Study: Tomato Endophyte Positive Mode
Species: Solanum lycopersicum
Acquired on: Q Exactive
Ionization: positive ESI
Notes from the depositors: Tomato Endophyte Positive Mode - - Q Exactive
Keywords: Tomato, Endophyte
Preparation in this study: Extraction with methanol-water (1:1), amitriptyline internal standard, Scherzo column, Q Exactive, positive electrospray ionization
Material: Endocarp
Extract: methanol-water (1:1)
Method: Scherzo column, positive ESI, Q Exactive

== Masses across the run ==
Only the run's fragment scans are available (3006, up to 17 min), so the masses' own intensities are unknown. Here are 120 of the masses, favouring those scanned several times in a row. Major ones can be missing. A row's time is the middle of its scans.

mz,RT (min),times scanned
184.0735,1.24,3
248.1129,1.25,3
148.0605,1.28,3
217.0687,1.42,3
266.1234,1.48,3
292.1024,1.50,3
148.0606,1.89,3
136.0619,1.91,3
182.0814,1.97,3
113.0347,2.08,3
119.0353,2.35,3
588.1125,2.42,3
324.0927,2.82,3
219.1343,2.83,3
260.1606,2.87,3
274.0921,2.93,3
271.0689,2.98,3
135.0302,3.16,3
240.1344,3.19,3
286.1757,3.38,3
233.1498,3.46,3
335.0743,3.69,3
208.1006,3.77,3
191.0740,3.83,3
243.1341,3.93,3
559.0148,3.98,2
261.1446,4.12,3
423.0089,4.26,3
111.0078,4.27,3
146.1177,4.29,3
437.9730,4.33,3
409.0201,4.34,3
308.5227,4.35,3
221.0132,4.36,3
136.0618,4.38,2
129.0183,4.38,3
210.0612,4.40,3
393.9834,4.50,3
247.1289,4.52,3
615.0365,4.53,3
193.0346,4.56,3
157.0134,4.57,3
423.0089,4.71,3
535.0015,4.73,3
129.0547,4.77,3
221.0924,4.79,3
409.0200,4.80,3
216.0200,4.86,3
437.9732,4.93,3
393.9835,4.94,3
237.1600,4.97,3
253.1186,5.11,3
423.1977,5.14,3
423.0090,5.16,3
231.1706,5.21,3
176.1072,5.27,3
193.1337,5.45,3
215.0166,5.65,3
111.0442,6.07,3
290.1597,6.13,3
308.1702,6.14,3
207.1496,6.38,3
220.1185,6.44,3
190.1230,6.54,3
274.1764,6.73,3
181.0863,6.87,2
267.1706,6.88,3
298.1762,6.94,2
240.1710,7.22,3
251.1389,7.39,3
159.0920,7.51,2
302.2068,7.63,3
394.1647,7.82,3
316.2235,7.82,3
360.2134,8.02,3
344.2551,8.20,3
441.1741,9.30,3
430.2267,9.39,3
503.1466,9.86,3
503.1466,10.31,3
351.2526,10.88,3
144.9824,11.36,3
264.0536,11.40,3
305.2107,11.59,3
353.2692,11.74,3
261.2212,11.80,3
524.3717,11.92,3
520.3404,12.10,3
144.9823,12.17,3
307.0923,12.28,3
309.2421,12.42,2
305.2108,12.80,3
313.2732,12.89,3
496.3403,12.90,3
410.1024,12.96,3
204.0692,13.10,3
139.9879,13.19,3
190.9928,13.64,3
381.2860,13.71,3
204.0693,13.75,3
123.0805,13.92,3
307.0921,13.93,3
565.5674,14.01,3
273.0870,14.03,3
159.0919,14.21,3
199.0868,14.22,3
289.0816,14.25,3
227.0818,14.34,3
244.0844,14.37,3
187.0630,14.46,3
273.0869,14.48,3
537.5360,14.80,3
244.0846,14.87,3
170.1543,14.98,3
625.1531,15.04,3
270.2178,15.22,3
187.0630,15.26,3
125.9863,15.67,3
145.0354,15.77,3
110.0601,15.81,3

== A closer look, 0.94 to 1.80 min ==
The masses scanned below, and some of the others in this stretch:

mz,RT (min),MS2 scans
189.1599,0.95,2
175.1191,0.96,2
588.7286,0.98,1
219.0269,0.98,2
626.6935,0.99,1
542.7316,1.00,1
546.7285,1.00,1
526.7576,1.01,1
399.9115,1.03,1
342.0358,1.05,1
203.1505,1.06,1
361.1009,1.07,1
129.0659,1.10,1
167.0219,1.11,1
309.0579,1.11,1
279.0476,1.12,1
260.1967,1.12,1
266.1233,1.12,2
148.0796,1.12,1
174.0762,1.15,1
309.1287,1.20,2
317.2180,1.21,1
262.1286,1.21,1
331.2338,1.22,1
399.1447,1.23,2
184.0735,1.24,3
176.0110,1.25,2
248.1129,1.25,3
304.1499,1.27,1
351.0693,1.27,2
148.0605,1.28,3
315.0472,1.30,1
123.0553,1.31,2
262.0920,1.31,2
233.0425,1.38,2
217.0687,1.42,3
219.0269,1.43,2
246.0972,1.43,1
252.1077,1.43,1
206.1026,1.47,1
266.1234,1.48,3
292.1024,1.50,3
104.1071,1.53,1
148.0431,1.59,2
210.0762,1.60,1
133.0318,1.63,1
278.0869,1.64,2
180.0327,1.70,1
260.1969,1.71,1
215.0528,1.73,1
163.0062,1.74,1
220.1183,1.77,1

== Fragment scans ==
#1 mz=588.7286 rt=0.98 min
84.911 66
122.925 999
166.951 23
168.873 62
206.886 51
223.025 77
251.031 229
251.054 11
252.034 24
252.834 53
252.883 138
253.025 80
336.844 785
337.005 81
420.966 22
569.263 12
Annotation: Reads as inorganic or metal-containing ion.

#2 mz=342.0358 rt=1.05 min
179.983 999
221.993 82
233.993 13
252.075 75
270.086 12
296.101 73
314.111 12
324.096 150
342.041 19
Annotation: Losses from the precursor: C6H10O5 to 179.983. Ranked ion formulas (unconfirmed): C6H18NO11P2+ 0.13.

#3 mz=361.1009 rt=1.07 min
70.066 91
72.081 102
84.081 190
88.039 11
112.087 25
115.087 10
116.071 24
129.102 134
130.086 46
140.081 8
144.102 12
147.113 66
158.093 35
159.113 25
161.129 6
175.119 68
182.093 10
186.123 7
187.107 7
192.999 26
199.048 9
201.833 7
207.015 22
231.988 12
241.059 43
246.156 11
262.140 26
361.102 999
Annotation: Low-mass fragments fit 159.113 C7H15N2O2+, 158.093 C6H12N3O2+, 147.113 C6H15N2O2+, 144.102 C7H14NO2+, 130.086 C6H12NO2+, 129.102 C6H13N2O+, 116.071 C5H10NO2+, 115.087 C5H11N2O+, 112.087 C5H10N3+, 88.039 C3H6NO2+, 84.081 C5H10N+, 72.081 C4H10N+, 70.066 C4H8N+. Commonly read as 84.081 (lysine or pipecolate immonium), 70.066 (proline immonium), though other structures fit.

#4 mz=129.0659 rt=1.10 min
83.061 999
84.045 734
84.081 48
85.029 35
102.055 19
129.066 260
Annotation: The ion is C5H9N2O2+. Likely class: Carboxylic acids and derivatives.
Peak formulas, by exact mass: 129.066 = C5H9N2O2+ precursor; 84.045 = C4H6NO+ loss of CH3NO; 83.061 = C4H7N2+ loss of CH2O2

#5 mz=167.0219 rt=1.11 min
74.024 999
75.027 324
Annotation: The ion is C5H8KN2O2+. Likely class: Carboxylic acids and derivatives. Another ion of the same compound would help confirm this.
Peak formulas, by exact mass: 74.024 = C2H4NO2+ loss of C3H4KN

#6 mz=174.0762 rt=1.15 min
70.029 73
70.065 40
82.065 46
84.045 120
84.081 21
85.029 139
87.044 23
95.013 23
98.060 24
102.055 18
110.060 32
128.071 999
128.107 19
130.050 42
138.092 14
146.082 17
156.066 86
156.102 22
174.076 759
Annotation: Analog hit: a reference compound | CCCNC(CCC(=O)O)C(=O)O | [M+H]+ | delta -16.0313 | -CH4. That gives C7H11NO4 ([M+H]+). The link is tentative.
Peak formulas, by exact mass: 174.076 = C7H12NO4+ precursor; 156.066 = C7H10NO3+ loss of H2O; 130.050 = C5H8NO3+ loss of C2H4O; 128.071 = C6H10NO2+ loss of CH2O2; 110.060 = C6H8NO+ loss of CH2O2 + H2O; 102.055 = C4H8NO2+ loss of C3H4O2; 85.029 = C4H5O2+ loss of C3H7NO2; 84.045 = C4H6NO+ loss of C3H6O3; 82.065 = C5H8N+ loss of C2H4O4

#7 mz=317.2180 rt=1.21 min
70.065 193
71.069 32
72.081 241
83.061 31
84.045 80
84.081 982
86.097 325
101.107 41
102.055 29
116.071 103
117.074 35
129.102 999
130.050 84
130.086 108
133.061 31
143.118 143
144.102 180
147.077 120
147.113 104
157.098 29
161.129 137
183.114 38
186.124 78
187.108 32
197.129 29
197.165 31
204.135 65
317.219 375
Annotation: C14H29N4O4+; most likely C14H28N4O4 as [M+H]+. No structure assigned.
Peak formulas, by exact mass: 317.219 = C14H29N4O4+ precursor; 204.135 = C8H18N3O3+ loss of C6H11NO; 186.124 = C8H16N3O2+ loss of C6H13NO2; 161.129 = C7H17N2O2+ loss of C7H12N2O2; 147.113 = C6H15N2O2+ loss of C8H14N2O2; 147.077 = C5H11N2O3+ loss of C9H18N2O; 144.102 = C7H14NO2+ loss of C7H15N3O2; 143.118 = C7H15N2O+ loss of C7H14N2O3; 130.086 = C6H12NO2+ loss of C8H17N3O2; 130.050 = C5H8NO3+ loss of C9H21N3O; 129.102 = C6H13N2O+ loss of C8H16N2O3; 116.071 = C5H10NO2+; 101.107 = C5H13N2+; 86.097 = C5H12N+; 84.081 = C5H10N+; 84.045 = C4H6NO+; 72.081 = C4H10N+; 70.065 = C4H8N+

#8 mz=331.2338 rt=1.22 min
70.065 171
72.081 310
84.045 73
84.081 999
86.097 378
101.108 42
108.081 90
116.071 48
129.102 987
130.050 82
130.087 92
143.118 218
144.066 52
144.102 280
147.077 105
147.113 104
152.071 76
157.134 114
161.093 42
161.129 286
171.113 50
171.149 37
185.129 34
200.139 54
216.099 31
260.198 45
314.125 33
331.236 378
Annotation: C15H31N4O4+; most likely C15H30N4O4 as [M+H]+. No structure assigned.
Peak formulas, by exact mass: 331.236 = C15H31N4O4+ precursor; 260.198 = C12H26N3O3+ loss of C3H5NO; 200.139 = C9H18N3O2+ loss of C6H13NO2; 171.113 = C8H15N2O2+ loss of C7H16N2O2; 161.129 = C7H17N2O2+ loss of C8H14N2O2; 161.093 = C6H13N2O3+ loss of C9H18N2O; 157.134 = C8H17N2O+ loss of C7H14N2O3; 152.071 = C8H10NO2+; 147.113 = C6H15N2O2+ loss of C9H16N2O2; 147.077 = C5H11N2O3+ loss of C10H20N2O; 144.102 = C7H14NO2+ loss of C8H17N3O2; 144.066 = C6H10NO3+ loss of C9H21N3O; 143.118 = C7H15N2O+ loss of C8H16N2O3; 130.087 = C6H12NO2+; 130.050 = C5H8NO3+; 129.102 = C6H13N2O+; 116.071 = C5H10NO2+; 108.081 = C7H10N+; 101.108 = C5H13N2+; 86.097 = C5H12N+; 84.081 = C5H10N+; 84.045 = C4H6NO+; 72.081 = C4H10N+; 70.065 = C4H8N+

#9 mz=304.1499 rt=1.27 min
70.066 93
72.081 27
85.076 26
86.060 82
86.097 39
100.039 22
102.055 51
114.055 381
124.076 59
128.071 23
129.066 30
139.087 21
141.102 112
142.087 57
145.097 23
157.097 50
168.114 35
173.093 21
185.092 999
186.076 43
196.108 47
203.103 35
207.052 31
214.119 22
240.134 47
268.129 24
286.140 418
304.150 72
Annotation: [M+H]+ of C12H21N3O6, probably Nicotianamine, NC(CCNC(CCN1CCC1C(=O)O)C(=O)O)C(=O)O. Likely class: Carboxylic acids and derivatives.
Peak formulas, by exact mass: 304.150 = C12H22N3O6+ precursor; 286.140 = C12H20N3O5+ loss of H2O; 240.134 = C11H18N3O3+ loss of CH2O2 + H2O; 196.108 = C9H14N3O2+ loss of C3H8O4; 186.076 = C8H12NO4+ loss of C4H10N2O2; 185.092 = C8H13N2O3+ loss of C4H9NO3; 157.097 = C7H13N2O2+ loss of C5H9NO4; 142.087 = C7H12NO2+ loss of C5H10N2O4; 141.102 = C7H13N2O+ loss of C5H9NO5; 124.076 = C7H10NO+ loss of C5H12N2O5; 114.055 = C5H8NO2+ loss of C7H14N2O4; 102.055 = C4H8NO2+; 86.060 = C4H8NO+; 70.066 = C4H8N+
Structure candidates for C12H21N3O6 [M+H]+, most likely first: Nicotianamine, NC(CCNC(CCN1CCC1C(=O)O)C(=O)O)C(=O)O: 75%; other: 25%

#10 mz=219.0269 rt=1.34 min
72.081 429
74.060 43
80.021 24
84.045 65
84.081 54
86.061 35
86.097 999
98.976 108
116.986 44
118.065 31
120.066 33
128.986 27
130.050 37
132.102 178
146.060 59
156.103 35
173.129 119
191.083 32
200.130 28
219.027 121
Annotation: Low-mass fragments fit 84.045 C4H6NO+.

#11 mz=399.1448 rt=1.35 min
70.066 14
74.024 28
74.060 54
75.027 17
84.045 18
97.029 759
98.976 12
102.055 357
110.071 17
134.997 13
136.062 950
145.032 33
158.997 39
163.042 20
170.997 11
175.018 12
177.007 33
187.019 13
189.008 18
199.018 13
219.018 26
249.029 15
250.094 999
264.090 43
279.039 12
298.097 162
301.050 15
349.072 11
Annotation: Neutral formula C15H22N6O5S ([M+H]+); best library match S-adenosyl-L-methionine, SMILES C(C[S+](C)CC1OC(n2cnc3c(N)ncnc32)C(O)C1O)C(N)C(=O)[O-]. Class: Nucleosides, nucleotides, and analogues / 5-deoxyribonucleosides.
Peak formulas, by exact mass: 298.097 = C11H16N5O3S+ loss of C4H7NO2; 250.094 = C10H12N5O3+ loss of C5H11NO2S; 136.062 = C5H6N5+ protonated adenine; 102.055 = C4H8NO2+; 97.029 = C5H5O2+

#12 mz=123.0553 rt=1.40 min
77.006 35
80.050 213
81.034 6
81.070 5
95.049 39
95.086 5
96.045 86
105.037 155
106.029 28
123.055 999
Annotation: [M+H]+ of C6H6N2O: Nicotinamide, NC(=O)c1cccnc1. Likely class: Pyridines and derivatives.
Peak formulas, by exact mass: 123.055 = C6H7N2O+ precursor; 106.029 = C6H4NO+ loss of NH3; 96.045 = C5H6NO+ loss of HCN; 80.050 = C5H6N+ loss of HNCO
Structure candidates for C6H6N2O [M+H]+, most likely first: Nicotinamide, NC(=O)c1cccnc1: 96%; other: 4%

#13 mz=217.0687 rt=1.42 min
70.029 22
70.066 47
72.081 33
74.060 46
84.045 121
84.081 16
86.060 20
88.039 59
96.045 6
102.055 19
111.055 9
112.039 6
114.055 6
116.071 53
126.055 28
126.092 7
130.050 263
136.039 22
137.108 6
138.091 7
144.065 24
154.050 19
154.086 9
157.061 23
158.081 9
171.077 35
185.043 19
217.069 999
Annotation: Low-mass fragments fit 171.077 C7H11N2O3+, 157.061 C6H9N2O3+, 144.065 C6H10NO3+, 126.055 C6H8NO2+, 88.039 C3H6NO2+, 86.060 C4H8NO+, 84.045 C4H6NO+, 74.060 C3H8NO+, 70.066 C4H8N+, 70.029 C3H4NO+. Commonly read as 84.045 (glutamate or glutamine fragment), 70.066 (proline immonium), though other structures fit.

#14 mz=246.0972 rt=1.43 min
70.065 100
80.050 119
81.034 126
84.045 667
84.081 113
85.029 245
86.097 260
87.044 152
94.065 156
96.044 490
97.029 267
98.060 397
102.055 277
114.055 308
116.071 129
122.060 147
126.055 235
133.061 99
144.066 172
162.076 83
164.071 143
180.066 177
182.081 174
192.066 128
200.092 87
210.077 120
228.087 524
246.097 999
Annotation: The ion is C10H16NO6+.
Peak formulas, by exact mass: 246.097 = C10H16NO6+ precursor; 228.087 = C10H14NO5+ loss of H2O; 210.077 = C10H12NO4+ loss of 2 H2O; 200.092 = C9H14NO4+ loss of CH2O2; 192.066 = C10H10NO3+ loss of 3 H2O; 182.081 = C9H12NO3+ loss of CH2O2 + H2O; 180.066 = C9H10NO3+; 164.071 = C9H10NO2+; 162.076 = C6H12NO4+ loss of C4H4O2; 144.066 = C6H10NO3+ loss of C4H6O3; 126.055 = C6H8NO2+ loss of C4H8O4; 122.060 = C7H8NO+ loss of C3H8O5; 116.071 = C5H10NO2+ loss of C5H6O4; 114.055 = C5H8NO2+ loss of C5H8O4; 102.055 = C4H8NO2+ loss of C6H8O4; 98.060 = C5H8NO+ loss of C5H8O5; 97.029 = C5H5O2+ loss of C5H11NO4; 96.044 = C5H6NO+ loss of C5H10O5; 94.065 = C6H8N+ loss of C4H8O6; 87.044 = C4H7O2+ loss of C6H9NO4; 86.097 = C5H12N+ loss of C5H4O6; 85.029 = C4H5O2+ loss of C6H11NO4; 84.081 = C5H10N+ loss of C5H6O6; 84.045 = C4H6NO+ loss of C6H10O5; 81.034 = C5H5O+ loss of C5H11NO5; 80.050 = C5H6N+ loss of C5H10O6; 70.065 = C4H8N+ loss of C6H8O6

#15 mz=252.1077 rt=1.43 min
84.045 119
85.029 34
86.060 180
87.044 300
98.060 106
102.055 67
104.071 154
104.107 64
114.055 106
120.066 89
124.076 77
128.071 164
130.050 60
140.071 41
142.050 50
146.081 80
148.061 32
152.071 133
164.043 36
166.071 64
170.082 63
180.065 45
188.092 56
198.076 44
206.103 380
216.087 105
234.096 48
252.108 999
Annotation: C9H18NO7+; most likely C9H17NO7 as [M+H]+. No structure assigned. Likely class: Carboxylic acids and derivatives.
Peak formulas, by exact mass: 252.108 = C9H18NO7+ precursor; 216.087 = C9H14NO5+ loss of 2 H2O; 206.103 = C8H16NO5+ loss of CH2O2; 198.076 = C9H12NO4+ loss of 3 H2O; 188.092 = C8H14NO4+ loss of CH2O2 + H2O; 180.065 = C9H10NO3+; 170.082 = C8H12NO3+; 166.071 = C5H12NO5+ loss of C4H6O2; 152.071 = C8H10NO2+; 148.061 = C5H10NO4+ loss of C4H8O3; 146.081 = C6H12NO3+ loss of C3H6O4; 142.050 = C6H8NO3+; 140.071 = C7H10NO2+; 130.050 = C5H8NO3+ loss of C4H10O4; 128.071 = C6H10NO2+ loss of C3H8O5; 124.076 = C7H10NO+; 120.066 = C4H10NO3+ loss of C5H8O4; 114.055 = C5H8NO2+ loss of C4H10O5; 104.107 = C5H14NO+ loss of C4H4O6; 104.071 = C4H10NO2+ loss of C5H8O5; 102.055 = C4H8NO2+ loss of C5H10O5; 98.060 = C5H8NO+ loss of C4H10O6; 87.044 = C4H7O2+ loss of C5H11NO5; 86.060 = C4H8NO+ loss of C5H10O6; 85.029 = C4H5O2+ loss of C5H13NO5; 84.045 = C4H6NO+ loss of C5H12O6
Structure candidates for C9H17NO7 [M+H]+, most likely first: O=C(O)CCC(NCC(O)C(O)CO)C(=O)O: 13%; other: 87%

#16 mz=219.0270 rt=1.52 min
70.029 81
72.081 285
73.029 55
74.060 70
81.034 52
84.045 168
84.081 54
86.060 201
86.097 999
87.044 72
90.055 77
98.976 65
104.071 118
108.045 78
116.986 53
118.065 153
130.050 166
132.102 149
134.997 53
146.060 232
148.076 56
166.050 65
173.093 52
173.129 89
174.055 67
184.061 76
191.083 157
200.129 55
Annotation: Low-mass fragments fit 130.050 C5H8NO3+, 90.055 C3H8NO2+, 86.060 C4H8NO+, 84.045 C4H6NO+, 81.034 C5H5O+, 74.060 C3H8NO+, 73.029 C3H5O2+, 70.029 C3H4NO+. Commonly read as 84.045 (glutamate or glutamine fragment), though other structures fit.

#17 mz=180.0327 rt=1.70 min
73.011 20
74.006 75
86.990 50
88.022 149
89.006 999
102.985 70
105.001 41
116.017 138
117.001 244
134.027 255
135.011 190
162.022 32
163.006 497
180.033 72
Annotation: [M+H]+ of S-carboxymethyl-l-cysteine (C5H9NO4S); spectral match. C(=O)(O)CSCC(N)C(=O)O. Belongs to Carboxylic acids and derivatives.
Peak formulas, by exact mass: 180.033 = C5H10NO4S+ precursor; 163.006 = C5H7O4S+ loss of NH3; 162.022 = C5H8NO3S+ loss of H2O; 135.011 = C4H7O3S+ loss of CH3NO; 134.027 = C4H8NO2S+ loss of CH2O2; 117.001 = C4H5O2S+ loss of CH5NO2; 116.017 = C4H6NOS+ loss of CH2O2 + H2O; 105.001 = C3H5O2S+ loss of C2H5NO2; 102.985 = C3H3O2S+ loss of C2H7NO2; 89.006 = C3H5OS+ loss of C2H5NO3; 88.022 = C3H6NS+ loss of C2H4O4; 86.990 = C3H3OS+ loss of C2H7NO3; 74.006 = C2H4NS+ loss of C3H6O4; 73.011 = C3H5S+ loss of C2H5NO4

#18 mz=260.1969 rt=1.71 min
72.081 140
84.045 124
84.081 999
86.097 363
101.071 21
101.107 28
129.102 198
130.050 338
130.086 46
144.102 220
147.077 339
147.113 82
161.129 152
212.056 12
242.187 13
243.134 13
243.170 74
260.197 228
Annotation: C12H26N3O3+; most likely C12H25N3O3 as [M+H]+. No structure assigned. Likely class: Carboxylic acids and derivatives.
Peak formulas, by exact mass: 260.197 = C12H26N3O3+ precursor; 243.170 = C12H23N2O3+ loss of NH3; 161.129 = C7H17N2O2+ loss of C5H9NO; 147.113 = C6H15N2O2+ loss of C6H11NO; 147.077 = C5H11N2O3+ loss of C7H15N; 144.102 = C7H14NO2+ loss of C5H12N2O; 130.086 = C6H12NO2+ loss of C6H14N2O; 130.050 = C5H8NO3+ loss of C7H18N2; 129.102 = C6H13N2O+ loss of C6H13NO2; 86.097 = C5H12N+ loss of C7H14N2O3; 84.081 = C5H10N+ loss of C7H16N2O3; 84.045 = C4H6NO+ loss of C8H20N2O2; 72.081 = C4H10N+ loss of C8H16N2O3

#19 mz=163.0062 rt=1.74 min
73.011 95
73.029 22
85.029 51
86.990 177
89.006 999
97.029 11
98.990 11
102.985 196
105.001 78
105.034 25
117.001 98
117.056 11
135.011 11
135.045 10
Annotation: Comes out with scan 17, and the two masses fit one molecule, C5H9NO4S, as [M+H]+ there and [M+H-NH3]+ here. So this ion is probably C5H7O4S+.
Peak formulas, by exact mass: 117.001 = C4H5O2S+ loss of CH2O2; 105.001 = C3H5O2S+ loss of C2H2O2; 102.985 = C3H3O2S+ loss of C2H4O2; 89.006 = C3H5OS+ loss of C2H2O3; 86.990 = C3H3OS+ loss of C2H4O3; 85.029 = C4H5O2+ loss of CH2O2S; 73.011 = C3H5S+ loss of C2H2O4

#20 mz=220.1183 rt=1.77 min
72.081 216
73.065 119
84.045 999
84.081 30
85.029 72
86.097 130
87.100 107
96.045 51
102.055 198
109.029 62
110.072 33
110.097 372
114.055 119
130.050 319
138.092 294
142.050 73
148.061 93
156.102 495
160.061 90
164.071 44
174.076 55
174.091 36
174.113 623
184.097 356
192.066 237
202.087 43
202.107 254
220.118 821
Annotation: C9H18NO5+; most likely C9H17NO5 as [M+H]+. No structure assigned. Likely class: Carboxylic acids and derivatives.
Peak formulas, by exact mass: 220.118 = C9H18NO5+ precursor; 202.107 = C9H16NO4+ loss of H2O; 184.097 = C9H14NO3+ loss of 2 H2O; 174.113 = C8H16NO3+ loss of CH2O2; 174.076 = C7H12NO4+ loss of C2H6O; 160.061 = C6H10NO4+ loss of C3H8O; 156.102 = C8H14NO2+ loss of CH2O2 + H2O; 148.061 = C5H10NO4+ loss of C4H8O; 142.050 = C6H8NO3+; 138.092 = C8H12NO+; 130.050 = C5H8NO3+ loss of C4H10O2; 114.055 = C5H8NO2+ loss of C4H10O3; 110.097 = C7H12N+ loss of C2H6O5; 109.029 = C6H5O2+; 102.055 = C4H8NO2+ loss of C5H10O3; 96.045 = C5H6NO+; 86.097 = C5H12N+ loss of C4H6O5; 85.029 = C4H5O2+ loss of C5H13NO3; 84.045 = C4H6NO+ loss of C5H12O4; 73.065 = C4H9O+ loss of C5H9NO4; 72.081 = C4H10N+ loss of C5H8O5
Structure candidates for C9H17NO5 [M+H]+, most likely first: 2-(2-hydroxybutylamino)pentanedioic acid, CCC(O)CNC(CCC(=O)O)C(=O)O: 11%; CC(O)C(C)NC(CCC(=O)O)C(=O)O (in silico): 8%; O=C(O)CCC(NCCCCO)C(=O)O (in silico): 3%; other: 78%

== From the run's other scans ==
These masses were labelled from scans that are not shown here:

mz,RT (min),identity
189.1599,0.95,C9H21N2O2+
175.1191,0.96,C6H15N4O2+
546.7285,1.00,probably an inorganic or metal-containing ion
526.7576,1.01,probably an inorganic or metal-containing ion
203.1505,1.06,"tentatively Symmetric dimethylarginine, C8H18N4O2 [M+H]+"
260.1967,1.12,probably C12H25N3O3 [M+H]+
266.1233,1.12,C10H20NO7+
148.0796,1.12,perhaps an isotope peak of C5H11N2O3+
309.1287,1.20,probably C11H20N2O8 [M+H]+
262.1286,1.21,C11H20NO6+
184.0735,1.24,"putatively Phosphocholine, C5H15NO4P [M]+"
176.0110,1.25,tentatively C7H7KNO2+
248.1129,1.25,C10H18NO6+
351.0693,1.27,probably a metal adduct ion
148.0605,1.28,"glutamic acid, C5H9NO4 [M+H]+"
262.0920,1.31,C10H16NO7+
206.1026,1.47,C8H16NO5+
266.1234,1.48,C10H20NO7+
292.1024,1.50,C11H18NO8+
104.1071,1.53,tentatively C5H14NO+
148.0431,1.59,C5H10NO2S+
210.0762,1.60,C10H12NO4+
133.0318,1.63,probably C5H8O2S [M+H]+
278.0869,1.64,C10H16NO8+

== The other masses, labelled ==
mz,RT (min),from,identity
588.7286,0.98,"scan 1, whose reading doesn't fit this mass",no label
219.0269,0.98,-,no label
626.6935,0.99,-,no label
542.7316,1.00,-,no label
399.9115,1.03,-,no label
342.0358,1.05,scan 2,no label
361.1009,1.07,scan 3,no label
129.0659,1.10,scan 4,C5H9N2O2+
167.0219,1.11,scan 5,probably C5H8KN2O2+
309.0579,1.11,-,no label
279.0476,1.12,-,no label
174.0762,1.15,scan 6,probably C7H11NO4 [M+H]+
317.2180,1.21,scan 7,probably C14H28N4O4 [M+H]+
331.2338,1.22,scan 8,probably C15H30N4O4 [M+H]+
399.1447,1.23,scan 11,"putatively S-adenosyl-L-methionine, C15H22N6O5S [M+H]+"
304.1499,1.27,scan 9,"likely Nicotianamine, C12H21N3O6 [M+H]+"
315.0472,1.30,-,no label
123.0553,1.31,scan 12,"Nicotinamide, C6H6N2O [M+H]+"
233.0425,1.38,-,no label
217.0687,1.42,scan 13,no label
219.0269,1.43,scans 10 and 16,no label
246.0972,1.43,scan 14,C10H16NO6+
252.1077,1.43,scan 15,probably C9H17NO7 [M+H]+
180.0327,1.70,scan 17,"putatively S-carboxymethyl-l-cysteine, C5H9NO4S [M+H]+"
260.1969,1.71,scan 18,probably C12H25N3O3 [M+H]+
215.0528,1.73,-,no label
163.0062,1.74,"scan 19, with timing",probably [M+H-NH3]+ of the molecule that gives 180.0327 (putatively S-carboxymethyl-l-cysteine)
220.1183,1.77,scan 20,probably C9H17NO5 [M+H]+

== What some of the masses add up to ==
- At 1.70 min, 2 masses probably come from one molecule, putatively S-carboxymethyl-l-cysteine (C5H9NO4S): 180.0327 [M+H]+ and 163.0062 [M+H-NH3]+.